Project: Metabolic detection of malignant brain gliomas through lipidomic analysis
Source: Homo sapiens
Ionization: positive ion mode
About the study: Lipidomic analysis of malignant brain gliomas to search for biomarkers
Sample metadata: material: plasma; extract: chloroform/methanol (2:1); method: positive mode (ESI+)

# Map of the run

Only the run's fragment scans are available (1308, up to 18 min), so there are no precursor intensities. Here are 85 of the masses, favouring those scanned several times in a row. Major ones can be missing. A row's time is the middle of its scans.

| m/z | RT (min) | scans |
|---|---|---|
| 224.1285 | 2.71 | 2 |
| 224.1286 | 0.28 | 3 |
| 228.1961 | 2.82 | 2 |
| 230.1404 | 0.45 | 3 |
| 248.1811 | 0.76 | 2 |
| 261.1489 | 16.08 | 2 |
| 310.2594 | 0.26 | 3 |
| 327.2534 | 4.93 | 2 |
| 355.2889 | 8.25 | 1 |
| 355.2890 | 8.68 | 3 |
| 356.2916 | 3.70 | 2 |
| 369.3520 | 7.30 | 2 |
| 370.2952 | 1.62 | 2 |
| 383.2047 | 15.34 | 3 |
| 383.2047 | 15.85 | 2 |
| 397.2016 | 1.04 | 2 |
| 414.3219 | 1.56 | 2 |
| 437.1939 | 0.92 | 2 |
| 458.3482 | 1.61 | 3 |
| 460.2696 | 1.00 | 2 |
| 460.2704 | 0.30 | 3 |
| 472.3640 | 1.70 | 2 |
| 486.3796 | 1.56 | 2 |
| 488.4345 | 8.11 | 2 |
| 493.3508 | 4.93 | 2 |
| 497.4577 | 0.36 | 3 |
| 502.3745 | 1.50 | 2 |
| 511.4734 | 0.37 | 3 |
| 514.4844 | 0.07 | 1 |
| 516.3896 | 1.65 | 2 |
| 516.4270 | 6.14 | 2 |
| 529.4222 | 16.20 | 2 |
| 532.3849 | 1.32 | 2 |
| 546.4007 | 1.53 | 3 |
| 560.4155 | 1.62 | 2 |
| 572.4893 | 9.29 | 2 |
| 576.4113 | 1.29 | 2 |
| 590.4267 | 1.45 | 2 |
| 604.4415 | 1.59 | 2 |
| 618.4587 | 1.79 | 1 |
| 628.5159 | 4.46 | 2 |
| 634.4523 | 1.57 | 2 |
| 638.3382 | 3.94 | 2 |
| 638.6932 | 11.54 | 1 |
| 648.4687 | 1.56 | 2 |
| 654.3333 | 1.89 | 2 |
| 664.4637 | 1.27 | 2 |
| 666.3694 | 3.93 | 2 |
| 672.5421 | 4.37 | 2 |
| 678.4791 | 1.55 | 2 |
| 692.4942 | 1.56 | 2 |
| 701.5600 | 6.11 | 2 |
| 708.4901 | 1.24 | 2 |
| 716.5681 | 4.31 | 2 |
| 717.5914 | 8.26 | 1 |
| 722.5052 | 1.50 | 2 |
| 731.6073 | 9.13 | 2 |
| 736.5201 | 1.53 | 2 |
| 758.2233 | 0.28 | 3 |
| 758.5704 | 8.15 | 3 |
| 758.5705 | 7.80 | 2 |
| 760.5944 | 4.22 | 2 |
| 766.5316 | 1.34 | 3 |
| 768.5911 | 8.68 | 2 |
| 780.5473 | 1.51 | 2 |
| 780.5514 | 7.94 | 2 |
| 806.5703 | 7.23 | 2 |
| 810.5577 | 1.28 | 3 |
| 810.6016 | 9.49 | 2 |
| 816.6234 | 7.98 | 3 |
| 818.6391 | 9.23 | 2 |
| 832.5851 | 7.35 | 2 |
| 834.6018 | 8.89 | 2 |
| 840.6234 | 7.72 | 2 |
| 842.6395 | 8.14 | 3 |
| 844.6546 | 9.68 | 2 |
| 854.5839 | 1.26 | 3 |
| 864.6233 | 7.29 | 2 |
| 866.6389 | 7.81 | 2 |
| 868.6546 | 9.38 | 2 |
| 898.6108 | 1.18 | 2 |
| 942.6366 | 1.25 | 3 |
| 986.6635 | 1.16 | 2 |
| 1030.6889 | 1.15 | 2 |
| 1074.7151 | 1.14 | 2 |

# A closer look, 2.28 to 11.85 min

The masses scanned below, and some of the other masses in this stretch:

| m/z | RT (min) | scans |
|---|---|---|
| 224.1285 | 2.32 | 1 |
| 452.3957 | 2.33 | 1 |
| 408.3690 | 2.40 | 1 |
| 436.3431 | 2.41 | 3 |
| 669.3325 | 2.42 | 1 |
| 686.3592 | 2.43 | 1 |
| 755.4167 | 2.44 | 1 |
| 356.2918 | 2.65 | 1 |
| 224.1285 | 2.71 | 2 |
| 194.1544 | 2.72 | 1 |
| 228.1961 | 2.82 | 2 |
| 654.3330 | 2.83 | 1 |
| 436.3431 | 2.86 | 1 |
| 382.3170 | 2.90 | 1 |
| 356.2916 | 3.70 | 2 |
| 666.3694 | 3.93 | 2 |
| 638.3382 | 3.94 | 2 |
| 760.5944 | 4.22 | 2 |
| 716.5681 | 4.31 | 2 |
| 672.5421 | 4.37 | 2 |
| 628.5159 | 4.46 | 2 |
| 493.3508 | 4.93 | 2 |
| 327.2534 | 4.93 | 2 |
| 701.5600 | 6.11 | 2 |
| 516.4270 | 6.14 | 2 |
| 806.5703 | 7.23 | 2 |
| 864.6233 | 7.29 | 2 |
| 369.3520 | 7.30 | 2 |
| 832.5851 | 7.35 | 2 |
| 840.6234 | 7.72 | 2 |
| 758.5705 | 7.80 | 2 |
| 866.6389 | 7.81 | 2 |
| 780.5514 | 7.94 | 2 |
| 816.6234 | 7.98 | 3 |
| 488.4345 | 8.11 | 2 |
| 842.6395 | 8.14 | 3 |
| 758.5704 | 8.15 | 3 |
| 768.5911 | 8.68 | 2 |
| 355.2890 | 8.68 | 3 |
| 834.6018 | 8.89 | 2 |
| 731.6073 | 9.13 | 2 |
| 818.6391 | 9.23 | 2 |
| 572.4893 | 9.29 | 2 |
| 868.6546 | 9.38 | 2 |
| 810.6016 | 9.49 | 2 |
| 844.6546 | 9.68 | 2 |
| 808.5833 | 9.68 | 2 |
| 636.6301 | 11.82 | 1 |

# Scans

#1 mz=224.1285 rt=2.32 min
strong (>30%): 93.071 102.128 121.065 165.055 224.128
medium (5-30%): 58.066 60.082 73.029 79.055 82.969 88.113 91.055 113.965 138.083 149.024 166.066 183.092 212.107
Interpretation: Ion formula C12H18NO3+; adduct and structure open. (p = 1.00).
Peak assignments: 58.066 C3H8N+; 60.082 C3H10N+; 73.029 C3H5O2+; 79.055 C6H7+; 88.113 C5H14N+; 91.055 C7H7+; 93.071 C7H9+; 121.065 C8H9O+; 165.055 C9H9O3+; 224.128 C12H18NO3+ precursor

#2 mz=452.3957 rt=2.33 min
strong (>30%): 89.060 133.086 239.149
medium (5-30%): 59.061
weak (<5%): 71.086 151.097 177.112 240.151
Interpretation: Likely CCCCCCCCCCCCCCOCCOCCOCCOCCOCCO or a close isomer (C24H50O6, [M+NH4]+). (p = 0.74).
Peak assignments: 239.149 C10H23O6+

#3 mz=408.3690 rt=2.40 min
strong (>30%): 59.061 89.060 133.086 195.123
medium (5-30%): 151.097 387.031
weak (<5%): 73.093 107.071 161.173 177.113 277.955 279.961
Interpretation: Likely formula C22H46O5 ([M+NH4]+, ion C22H50NO5+). (p = 0.83). Likely class: Organooxygen compounds.
Peak assignments: 107.071 C4H11O3+; 151.097 C6H15O4+; 195.123 C8H19O5+
Candidates for C22H46O5 [M+NH4]+, with the chance of each: 0.15 2-[2-[2-(2-tetradecoxyethoxy)ethoxy]ethoxy]ethanol, CCCCCCCCCCCCCCOCCOCCOCCOCCO; 0.03 CCCCCCCCCCCCC(C)OCCOCCOCCOCCO (in silico); 0.82 something else

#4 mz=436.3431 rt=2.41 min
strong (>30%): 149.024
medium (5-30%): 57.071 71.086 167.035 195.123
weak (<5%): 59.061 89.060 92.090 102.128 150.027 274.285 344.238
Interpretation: Likely formula C26H42O4 ([M+NH4]+, ion C26H46NO4+). (p = 0.84).
Peak assignments: 57.071 C4H9+; 71.086 C5H11+; 149.024 C8H5O3+; 167.035 C8H7O4+

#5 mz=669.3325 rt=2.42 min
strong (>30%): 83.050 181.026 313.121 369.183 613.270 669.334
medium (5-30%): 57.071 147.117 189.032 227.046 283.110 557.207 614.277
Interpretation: Likely formula C34H54O9P2 ([M+H]+, ion C34H55O9P2+). (p = 0.83).
Peak assignments: 57.071 C4H9+; 83.050 C5H7O+; 147.117 C11H15+; 181.026 C5H10O5P+; 189.032 C7H10O4P+; 283.110 C14H20O4P+; 313.121 C15H22O5P+; 557.207 C26H39O9P2+; 669.334 C34H55O9P2+ precursor
Candidates for C34H54O9P2 [M+H]+, with the chance of each: 0.19 COP(=O)(OCC1(CO)COP(=O)(Oc2ccc(C(C)(C)C)cc2C(C)(C)C)OC1)Oc1ccc(C(C)(C)C)cc1C(C)(C)C (in silico); 0.81 something else

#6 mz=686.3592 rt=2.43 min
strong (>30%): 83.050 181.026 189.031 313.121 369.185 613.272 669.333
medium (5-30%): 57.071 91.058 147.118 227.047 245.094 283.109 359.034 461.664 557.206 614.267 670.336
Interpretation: Appears at about the same time as scan 5, and the two masses fit one molecule, C34H54O9P2, as [M+H]+ there and [M+NH4]+ here. So this ion is probably C34H58NO9P2+.
Peak assignments: 57.071 C4H9+; 83.050 C5H7O+; 147.118 C11H15+; 181.026 C5H10O5P+; 189.031 C7H10O4P+; 245.094 C11H18O4P+; 313.121 C15H22O5P+; 369.185 C19H30O5P+; 613.272 C30H47O9P2+; 614.267 C29H46NO9P2+; 669.333 C34H55O9P2+

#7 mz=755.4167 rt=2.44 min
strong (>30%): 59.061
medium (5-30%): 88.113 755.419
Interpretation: By mass alone: 88.113 C5H14N+, 59.061 C2H7N2+.

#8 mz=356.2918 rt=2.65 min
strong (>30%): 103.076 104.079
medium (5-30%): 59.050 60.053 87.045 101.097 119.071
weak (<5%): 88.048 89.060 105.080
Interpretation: Ion formula probably C17H40NO6+. What was isolated is the M+2 isotope of that ion. (p = 0.64)

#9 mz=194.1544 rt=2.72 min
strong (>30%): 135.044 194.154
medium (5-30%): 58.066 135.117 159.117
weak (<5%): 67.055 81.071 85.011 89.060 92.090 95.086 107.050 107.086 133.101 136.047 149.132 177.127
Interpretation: Likely formula C12H19NO ([M+H]+, ion C12H20NO+).

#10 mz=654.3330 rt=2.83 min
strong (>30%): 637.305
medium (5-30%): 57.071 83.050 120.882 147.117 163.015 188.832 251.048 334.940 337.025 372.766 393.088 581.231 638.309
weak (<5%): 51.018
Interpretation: Ion formula probably C33H54NO8P2+. This scan alone may not settle the call.

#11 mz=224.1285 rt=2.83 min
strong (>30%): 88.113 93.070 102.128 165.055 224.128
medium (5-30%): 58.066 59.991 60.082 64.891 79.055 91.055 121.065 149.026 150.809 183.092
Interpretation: Ion formula C12H18NO3+; adduct and structure open. (p = 1.00).
Peak assignments: 58.066 C3H8N+; 60.082 C3H10N+; 79.055 C6H7+; 88.113 C5H14N+; 91.055 C7H7+; 93.070 C7H9+; 121.065 C8H9O+; 165.055 C9H9O3+; 224.128 C12H18NO3+ precursor

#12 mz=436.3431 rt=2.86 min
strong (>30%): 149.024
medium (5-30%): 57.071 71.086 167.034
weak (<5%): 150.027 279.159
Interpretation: Likely formula C26H42O4 ([M+NH4]+, ion C26H46NO4+). (p = 0.93).
Peak assignments: 57.071 C4H9+; 71.086 C5H11+; 149.024 C8H5O3+; 167.034 C8H7O4+
Candidates for C26H42O4 [M+NH4]+, with the chance of each: 0.11 Dinonyl phthalate, CCCCCCCCCOC(=O)c1ccccc1C(=O)OCCCCCCCCC; 0.05 Octyl decyl phthalate, CCCCCCCCCCOC(=O)c1ccccc1C(=O)OCCCCCCCC; 0.04 1-O-heptyl 2-O-undecyl benzene-1,2-dicarboxylate, CCCCCCCCCCCOC(=O)c1ccccc1C(=O)OCCCCCCC; 0.03 bis(2-ethylheptyl) benzene-1,2-dicarboxylate, CCCCCC(CC)COC(=O)c1ccccc1C(=O)OCC(CC)CCCCC; 0.77 something else

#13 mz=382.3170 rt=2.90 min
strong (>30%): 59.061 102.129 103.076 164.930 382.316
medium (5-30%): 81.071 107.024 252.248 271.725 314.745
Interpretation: By mass alone: 103.076 C5H11O2+, 102.129 C6H16N+, 59.061 C2H7N2+.

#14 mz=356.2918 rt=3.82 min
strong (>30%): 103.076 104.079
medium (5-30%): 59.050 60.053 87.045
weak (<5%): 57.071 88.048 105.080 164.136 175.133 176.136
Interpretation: By mass alone: 103.076 C5H11O2+, 87.045 C4H7O2+, 59.050 C3H7O+.

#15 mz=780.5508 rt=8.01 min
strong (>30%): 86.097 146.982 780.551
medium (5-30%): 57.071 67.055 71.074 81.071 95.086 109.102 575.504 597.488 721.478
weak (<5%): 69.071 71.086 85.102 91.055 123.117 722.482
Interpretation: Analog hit: PC 34:0 | [M+Na]+ | delta -4.0313 | -H4. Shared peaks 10, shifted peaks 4. That gives C42H80NO8P ([M+Na]+). Likely change: four fewer hydrogens (two more double bonds or rings). The scaffold is a hypothesis.
Peak assignments: 67.055 C5H7+; 71.086 C5H11+; 81.071 C6H9+; 85.102 C6H13+; 86.097 C5H12N+; 91.055 C7H7+; 95.086 C7H11+; 109.102 C8H13+; 123.117 C9H15+; 146.982 C2H5NaO4P+; 575.504 C35H68NaO4+; 780.551 C42H80NNaO8P+ precursor

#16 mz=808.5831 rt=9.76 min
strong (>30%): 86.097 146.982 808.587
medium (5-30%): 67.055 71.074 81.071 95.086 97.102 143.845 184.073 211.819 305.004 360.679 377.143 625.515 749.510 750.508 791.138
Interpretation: Likely formula C44H84NO8P ([M+Na]+, ion C44H84NNaO8P+). (p = 0.81).
Peak assignments: 67.055 C5H7+; 81.071 C6H9+; 86.097 C5H12N+; 95.086 C7H11+; 97.102 C7H13+; 146.982 C2H5NaO4P+; 750.508 C40H74NNaO8P+; 808.587 C44H84NNaO8P+ precursor

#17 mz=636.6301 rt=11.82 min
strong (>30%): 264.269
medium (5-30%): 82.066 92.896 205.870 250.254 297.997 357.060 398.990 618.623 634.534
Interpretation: Ion formula C41H82NO3+; adduct and structure open.

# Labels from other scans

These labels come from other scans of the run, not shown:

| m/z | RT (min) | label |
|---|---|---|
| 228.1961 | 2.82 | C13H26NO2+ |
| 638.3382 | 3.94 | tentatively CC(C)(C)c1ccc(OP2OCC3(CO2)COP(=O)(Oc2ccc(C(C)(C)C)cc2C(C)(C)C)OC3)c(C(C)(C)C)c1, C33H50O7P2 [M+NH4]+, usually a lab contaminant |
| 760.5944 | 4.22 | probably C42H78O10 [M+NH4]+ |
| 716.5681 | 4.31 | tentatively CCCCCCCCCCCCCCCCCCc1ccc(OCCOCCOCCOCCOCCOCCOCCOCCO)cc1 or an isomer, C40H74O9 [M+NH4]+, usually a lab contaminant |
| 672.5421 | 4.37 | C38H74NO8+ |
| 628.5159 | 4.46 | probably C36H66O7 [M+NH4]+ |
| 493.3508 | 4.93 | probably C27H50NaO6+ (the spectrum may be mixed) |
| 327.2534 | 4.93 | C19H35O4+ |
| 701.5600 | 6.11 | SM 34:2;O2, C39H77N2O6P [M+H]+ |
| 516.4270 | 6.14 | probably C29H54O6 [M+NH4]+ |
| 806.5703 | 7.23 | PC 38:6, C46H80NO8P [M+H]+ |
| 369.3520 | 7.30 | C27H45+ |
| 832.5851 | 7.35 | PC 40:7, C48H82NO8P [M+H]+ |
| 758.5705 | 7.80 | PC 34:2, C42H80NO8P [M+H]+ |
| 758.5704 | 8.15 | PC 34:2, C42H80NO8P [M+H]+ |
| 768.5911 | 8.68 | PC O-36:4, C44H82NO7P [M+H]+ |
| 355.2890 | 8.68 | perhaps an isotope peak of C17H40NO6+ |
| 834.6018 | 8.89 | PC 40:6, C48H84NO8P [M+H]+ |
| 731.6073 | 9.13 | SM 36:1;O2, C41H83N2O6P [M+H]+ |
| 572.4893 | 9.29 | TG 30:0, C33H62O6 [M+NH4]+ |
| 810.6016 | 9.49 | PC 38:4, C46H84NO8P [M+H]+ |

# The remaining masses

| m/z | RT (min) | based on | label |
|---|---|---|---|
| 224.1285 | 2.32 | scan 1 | C12H18NO3+ |
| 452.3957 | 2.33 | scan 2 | likely CCCCCCCCCCCCCCOCCOCCOCCOCCOCCO or an isomer, C24H50O6 [M+NH4]+, usually a lab contaminant |
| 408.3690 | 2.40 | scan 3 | probably C22H46O5 [M+NH4]+, in a PEG-type series, so probably a contaminant |
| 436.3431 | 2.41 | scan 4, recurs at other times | probably C26H42O4 [M+NH4]+ (perhaps background, or a peak's tail) |
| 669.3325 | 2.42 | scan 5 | probably C34H54O9P2 [M+H]+ |
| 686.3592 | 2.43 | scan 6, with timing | probably [M+NH4]+ of the molecule that gives 669.3325 (C34H54O9P2) |
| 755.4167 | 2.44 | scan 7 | unassigned |
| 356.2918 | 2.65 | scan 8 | perhaps an isotope peak of C17H40NO6+ |
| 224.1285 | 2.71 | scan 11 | C12H18NO3+ |
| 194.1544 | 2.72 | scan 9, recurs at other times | probably C12H19NO [M+H]+ (perhaps background, or a peak's tail) |
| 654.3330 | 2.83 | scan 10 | tentatively C33H54NO8P2+ |
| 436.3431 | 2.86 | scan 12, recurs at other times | probably C26H42O4 [M+NH4]+ (perhaps background, or a peak's tail) |
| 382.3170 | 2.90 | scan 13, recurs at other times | unassigned (perhaps background, or a peak's tail) |
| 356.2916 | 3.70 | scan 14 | unassigned |
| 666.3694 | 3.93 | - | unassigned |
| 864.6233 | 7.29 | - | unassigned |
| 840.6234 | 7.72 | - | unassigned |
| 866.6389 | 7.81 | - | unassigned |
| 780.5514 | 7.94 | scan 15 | probably C42H80NO8P [M+Na]+ |
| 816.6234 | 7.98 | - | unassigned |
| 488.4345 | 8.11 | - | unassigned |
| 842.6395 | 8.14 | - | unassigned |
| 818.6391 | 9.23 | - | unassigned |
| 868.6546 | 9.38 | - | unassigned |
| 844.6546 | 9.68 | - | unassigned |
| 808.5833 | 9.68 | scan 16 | probably C44H84NO8P [M+Na]+ |
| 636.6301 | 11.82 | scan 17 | probably C41H82NO3+ |

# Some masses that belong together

- At 2.42 min, 2 masses probably come from one molecule, C34H54O9P2: 669.3325 [M+H]+ and 686.3592 [M+NH4]+.